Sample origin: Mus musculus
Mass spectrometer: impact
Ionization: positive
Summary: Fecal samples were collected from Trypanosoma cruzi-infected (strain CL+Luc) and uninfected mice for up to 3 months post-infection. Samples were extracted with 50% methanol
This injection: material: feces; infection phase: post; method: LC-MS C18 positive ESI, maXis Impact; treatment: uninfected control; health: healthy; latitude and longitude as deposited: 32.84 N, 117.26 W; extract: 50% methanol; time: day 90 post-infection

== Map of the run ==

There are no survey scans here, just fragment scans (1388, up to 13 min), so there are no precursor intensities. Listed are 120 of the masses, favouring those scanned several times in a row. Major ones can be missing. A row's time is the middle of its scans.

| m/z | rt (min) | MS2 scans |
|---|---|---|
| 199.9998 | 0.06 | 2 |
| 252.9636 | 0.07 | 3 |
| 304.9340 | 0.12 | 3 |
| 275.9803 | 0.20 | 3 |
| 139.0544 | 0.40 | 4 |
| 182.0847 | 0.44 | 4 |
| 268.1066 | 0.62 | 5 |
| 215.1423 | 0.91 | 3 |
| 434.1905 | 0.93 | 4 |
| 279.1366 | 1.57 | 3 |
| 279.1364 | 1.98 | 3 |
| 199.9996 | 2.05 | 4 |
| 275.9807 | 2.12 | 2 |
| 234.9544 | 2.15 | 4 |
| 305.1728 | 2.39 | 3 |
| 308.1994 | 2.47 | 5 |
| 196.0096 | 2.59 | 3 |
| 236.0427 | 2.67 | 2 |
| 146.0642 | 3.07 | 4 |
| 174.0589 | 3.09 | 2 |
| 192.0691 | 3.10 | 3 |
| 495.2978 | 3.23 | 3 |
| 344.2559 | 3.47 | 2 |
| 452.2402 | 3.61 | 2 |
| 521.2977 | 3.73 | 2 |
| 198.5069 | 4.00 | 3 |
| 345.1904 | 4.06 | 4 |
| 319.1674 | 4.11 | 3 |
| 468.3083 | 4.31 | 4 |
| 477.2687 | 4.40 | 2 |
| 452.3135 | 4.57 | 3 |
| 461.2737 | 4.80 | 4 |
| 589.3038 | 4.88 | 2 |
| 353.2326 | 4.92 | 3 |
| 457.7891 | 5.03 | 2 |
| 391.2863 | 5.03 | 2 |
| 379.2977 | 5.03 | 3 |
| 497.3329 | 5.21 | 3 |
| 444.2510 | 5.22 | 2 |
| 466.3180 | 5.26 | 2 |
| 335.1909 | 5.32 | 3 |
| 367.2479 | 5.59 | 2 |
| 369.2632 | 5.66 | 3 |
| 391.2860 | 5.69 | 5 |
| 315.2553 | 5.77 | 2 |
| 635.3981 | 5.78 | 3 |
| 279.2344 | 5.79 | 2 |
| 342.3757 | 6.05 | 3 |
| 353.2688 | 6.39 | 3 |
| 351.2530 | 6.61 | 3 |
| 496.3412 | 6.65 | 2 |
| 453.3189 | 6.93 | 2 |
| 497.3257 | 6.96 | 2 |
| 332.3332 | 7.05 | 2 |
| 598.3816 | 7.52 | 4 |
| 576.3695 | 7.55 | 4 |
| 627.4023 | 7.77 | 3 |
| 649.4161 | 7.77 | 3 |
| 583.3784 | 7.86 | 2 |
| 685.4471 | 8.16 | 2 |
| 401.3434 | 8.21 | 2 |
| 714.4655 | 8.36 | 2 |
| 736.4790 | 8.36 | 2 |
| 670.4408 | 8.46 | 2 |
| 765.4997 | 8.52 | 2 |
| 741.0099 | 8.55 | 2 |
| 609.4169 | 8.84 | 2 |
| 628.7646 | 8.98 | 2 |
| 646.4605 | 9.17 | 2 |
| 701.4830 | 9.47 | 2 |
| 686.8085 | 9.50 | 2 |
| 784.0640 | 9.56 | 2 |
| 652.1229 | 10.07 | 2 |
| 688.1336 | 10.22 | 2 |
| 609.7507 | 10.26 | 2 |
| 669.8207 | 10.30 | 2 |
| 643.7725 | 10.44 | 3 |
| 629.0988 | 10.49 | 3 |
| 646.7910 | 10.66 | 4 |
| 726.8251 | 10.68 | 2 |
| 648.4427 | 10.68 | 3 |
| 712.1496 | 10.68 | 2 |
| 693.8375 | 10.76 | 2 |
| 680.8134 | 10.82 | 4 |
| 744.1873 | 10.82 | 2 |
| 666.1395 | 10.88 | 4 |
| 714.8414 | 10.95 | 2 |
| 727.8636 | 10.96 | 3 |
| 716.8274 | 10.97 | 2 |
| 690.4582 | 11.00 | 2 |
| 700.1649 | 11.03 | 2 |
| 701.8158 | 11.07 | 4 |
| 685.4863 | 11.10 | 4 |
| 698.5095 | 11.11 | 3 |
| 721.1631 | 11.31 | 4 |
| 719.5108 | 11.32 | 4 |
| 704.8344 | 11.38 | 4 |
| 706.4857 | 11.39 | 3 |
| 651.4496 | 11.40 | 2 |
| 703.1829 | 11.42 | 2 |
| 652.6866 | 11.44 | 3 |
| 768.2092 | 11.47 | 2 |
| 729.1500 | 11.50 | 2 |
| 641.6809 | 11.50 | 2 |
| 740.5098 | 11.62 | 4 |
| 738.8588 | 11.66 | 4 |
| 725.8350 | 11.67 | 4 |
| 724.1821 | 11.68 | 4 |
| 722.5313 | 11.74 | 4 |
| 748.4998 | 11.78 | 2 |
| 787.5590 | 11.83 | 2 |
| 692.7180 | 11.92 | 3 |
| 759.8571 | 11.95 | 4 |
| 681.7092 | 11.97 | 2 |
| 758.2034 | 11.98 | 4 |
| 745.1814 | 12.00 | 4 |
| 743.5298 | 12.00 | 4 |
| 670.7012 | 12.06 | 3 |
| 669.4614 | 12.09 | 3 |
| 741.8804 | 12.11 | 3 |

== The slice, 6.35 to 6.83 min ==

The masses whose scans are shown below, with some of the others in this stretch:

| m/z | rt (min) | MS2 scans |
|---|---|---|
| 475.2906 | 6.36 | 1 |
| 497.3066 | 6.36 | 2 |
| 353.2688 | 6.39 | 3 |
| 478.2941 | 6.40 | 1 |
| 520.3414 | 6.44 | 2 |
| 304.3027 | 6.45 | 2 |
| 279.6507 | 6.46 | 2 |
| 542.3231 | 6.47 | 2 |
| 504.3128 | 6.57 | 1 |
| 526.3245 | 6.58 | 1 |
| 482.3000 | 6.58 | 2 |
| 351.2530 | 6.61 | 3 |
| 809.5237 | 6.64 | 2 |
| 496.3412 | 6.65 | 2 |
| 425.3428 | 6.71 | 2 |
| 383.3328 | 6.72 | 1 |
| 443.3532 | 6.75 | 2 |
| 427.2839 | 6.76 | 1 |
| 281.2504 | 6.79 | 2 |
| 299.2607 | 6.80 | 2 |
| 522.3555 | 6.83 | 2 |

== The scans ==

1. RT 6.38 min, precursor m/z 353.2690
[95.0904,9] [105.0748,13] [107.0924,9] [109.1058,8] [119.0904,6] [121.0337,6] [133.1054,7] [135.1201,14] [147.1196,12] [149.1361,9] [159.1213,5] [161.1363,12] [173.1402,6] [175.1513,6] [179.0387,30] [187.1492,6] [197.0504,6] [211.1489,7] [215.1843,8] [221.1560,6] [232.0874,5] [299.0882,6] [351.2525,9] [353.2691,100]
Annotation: Ion formula probably C21H37O4+. A better scan would help confirm this.

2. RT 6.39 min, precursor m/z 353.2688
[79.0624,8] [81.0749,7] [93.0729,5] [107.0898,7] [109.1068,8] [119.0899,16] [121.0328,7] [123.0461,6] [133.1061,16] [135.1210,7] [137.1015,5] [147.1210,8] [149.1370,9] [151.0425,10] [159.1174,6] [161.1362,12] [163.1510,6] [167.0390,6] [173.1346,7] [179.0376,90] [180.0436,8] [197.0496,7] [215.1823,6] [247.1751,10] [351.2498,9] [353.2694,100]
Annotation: Ion formula probably C21H37O4+. A better scan would help confirm this. Some main peaks are unassigned, so the spectrum may be mixed.

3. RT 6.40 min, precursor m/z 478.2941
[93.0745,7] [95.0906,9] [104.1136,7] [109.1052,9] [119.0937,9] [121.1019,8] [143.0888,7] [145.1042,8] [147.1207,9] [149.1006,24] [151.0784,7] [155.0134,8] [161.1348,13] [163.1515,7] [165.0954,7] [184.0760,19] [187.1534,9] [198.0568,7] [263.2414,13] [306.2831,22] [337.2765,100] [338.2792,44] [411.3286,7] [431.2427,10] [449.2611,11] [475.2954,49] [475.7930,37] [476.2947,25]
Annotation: Precursor loses C2H8NO4P to 337.2765. Ion formula C23H45NO7P+; adduct and structure open.

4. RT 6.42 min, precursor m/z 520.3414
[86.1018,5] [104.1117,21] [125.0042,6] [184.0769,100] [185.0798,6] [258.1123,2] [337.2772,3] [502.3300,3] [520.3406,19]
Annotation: Likely formula C26H50NO7P ([M+H]+, ion C26H51NO7P+). Estimated probability 0.98.

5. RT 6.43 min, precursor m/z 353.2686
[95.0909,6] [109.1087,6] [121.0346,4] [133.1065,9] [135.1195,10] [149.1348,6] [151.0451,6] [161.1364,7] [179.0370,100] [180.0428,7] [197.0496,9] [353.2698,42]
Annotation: Ion formula probably C21H37O4+. A better scan would help confirm this. Some main peaks are unassigned, so the spectrum may be mixed.

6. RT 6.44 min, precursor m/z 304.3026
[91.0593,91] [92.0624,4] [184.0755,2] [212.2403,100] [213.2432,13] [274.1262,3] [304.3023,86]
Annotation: Ion formula probably C21H38N+. A better scan would help confirm this.

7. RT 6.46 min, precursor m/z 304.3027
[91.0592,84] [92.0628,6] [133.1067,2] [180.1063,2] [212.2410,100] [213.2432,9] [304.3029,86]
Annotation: Ion formula probably C21H38N+. A better scan would help confirm this. Some main peaks are unassigned, so the spectrum may be mixed.

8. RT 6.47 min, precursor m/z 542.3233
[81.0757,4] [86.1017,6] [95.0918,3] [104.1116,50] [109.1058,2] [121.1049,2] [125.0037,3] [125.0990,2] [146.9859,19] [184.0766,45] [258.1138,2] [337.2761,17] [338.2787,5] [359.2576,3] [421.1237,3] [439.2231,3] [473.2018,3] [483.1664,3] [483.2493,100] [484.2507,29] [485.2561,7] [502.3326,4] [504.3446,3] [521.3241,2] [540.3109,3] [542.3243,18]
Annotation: Comes out with scan 4, and the two masses fit one molecule, C26H50NO7P, as [M+H]+ there and [M+Na]+ here. So this ion is probably C26H50NNaO7P+.

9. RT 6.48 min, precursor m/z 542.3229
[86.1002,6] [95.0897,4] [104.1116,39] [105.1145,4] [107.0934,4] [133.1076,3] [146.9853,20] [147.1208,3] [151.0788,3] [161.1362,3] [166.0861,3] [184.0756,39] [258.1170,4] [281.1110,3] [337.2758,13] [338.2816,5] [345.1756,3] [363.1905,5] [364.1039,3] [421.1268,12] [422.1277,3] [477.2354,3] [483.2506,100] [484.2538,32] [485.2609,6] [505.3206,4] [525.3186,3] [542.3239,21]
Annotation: Comes out with scan 4, and the two masses fit one molecule, C26H50NO7P, as [M+H]+ there and [M+Na]+ here. That would make the ion C26H50NNaO7P+.

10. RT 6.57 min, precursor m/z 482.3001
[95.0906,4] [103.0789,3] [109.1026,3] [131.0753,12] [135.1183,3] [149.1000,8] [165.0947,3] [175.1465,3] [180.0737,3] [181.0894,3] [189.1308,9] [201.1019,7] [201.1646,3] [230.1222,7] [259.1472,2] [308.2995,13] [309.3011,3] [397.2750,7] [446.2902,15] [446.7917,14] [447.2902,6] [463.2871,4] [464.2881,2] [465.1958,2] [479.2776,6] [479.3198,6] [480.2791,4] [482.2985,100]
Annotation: Precursor loses H2O to 464.2881.

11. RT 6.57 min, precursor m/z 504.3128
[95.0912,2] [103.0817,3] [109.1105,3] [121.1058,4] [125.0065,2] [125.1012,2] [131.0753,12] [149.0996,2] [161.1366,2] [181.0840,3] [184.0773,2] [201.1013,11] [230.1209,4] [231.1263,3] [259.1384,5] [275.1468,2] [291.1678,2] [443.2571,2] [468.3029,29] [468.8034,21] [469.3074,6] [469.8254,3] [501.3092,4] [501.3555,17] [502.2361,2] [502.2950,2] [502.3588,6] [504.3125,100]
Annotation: Ion formula probably C25H47NO7P+. May be an in-source fragment.

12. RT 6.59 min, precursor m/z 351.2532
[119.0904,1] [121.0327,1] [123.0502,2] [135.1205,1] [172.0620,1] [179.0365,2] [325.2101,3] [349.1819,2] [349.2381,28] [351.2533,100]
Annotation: Ion formula probably C19H36NaO4+. This ion alone may not settle the call.

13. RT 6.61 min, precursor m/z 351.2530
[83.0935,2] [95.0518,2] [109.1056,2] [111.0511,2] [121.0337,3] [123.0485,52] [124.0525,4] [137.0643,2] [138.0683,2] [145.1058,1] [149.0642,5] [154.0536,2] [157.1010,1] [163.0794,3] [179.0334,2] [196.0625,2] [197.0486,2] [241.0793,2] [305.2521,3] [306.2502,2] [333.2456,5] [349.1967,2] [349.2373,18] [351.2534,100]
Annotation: Ion formula C19H36NaO4+; adduct and structure open. This ion alone may not settle the call.

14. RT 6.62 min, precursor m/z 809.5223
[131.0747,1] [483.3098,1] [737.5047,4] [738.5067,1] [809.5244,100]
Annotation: Ion formula probably C39H78NaO15+. This ion alone may not settle the call. Estimated probability 0.69.

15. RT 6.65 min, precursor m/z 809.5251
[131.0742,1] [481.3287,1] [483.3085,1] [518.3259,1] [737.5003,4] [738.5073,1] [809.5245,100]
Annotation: Ion formula probably C39H78NaO15+. This ion alone may not settle the call.

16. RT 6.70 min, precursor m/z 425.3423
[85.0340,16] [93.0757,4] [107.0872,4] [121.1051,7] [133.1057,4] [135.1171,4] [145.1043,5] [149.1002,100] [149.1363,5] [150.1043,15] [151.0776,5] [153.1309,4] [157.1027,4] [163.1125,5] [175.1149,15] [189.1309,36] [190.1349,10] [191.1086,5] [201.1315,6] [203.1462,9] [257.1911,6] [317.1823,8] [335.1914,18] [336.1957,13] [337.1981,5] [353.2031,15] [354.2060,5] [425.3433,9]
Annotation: Ion formula probably C29H45O2+. Some main peaks are unassigned, so the spectrum may be mixed.

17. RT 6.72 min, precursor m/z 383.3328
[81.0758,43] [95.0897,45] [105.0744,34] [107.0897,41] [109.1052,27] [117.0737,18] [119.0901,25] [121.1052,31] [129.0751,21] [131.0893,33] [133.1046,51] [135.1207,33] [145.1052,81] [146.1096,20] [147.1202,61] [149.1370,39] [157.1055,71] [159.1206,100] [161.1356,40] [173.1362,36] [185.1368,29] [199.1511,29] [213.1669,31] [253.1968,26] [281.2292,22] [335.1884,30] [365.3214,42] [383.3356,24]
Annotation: Precursor loses H2O to 365.3214. Ion formula C27H43O+; adduct and structure open. Some main peaks are unassigned, so the spectrum may be mixed.

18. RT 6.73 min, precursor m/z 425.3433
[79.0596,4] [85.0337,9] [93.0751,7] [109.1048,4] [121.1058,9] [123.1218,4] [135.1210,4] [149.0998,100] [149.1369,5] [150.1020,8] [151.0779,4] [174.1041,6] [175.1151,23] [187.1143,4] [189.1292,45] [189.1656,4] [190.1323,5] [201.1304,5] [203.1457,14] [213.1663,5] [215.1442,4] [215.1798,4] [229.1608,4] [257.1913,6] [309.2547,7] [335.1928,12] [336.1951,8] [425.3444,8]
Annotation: Ion formula probably C29H45O2+. Some main peaks are unassigned, so the spectrum may be mixed.

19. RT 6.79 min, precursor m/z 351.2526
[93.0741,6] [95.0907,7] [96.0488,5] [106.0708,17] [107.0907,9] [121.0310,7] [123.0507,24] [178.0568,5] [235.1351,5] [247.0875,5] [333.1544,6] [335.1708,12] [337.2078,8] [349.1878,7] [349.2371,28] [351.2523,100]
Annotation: Ion formula probably C19H36NaO4+. This ion alone may not settle the call.

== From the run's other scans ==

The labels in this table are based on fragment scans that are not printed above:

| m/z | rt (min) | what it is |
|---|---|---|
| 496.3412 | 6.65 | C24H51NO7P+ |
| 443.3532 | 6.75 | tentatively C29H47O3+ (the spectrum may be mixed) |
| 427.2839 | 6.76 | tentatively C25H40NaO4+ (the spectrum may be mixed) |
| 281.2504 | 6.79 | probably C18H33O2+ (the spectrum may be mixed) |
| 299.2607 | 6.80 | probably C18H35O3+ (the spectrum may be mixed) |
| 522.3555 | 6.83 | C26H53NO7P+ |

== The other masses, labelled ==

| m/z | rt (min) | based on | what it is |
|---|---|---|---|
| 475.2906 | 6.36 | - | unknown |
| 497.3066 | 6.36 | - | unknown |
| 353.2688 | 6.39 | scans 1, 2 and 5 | tentatively C21H37O4+ |
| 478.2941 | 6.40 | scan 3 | probably C23H45NO7P+ |
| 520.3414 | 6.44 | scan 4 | probably C26H50NO7P [M+H]+ |
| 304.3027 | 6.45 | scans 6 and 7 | tentatively C21H38N+ |
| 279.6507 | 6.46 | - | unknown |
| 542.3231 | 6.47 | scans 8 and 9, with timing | probably [M+Na]+ of the molecule that gives 520.3414 (C26H50NO7P) |
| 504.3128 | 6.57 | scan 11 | tentatively C25H47NO7P+ |
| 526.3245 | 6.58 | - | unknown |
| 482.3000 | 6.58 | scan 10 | unknown |
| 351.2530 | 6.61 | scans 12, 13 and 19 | tentatively C19H36NaO4+ |
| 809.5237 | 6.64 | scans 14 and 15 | tentatively C39H78NaO15+ |
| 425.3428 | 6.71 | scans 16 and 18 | tentatively C29H45O2+ (the spectrum may be mixed) |
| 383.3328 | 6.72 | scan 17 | probably C27H43O+ (the spectrum may be mixed) |

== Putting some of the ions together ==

- At 6.44 min, 2 masses probably come from one molecule, C26H50NO7P: 520.3414 [M+H]+ and 542.3231 [M+Na]+.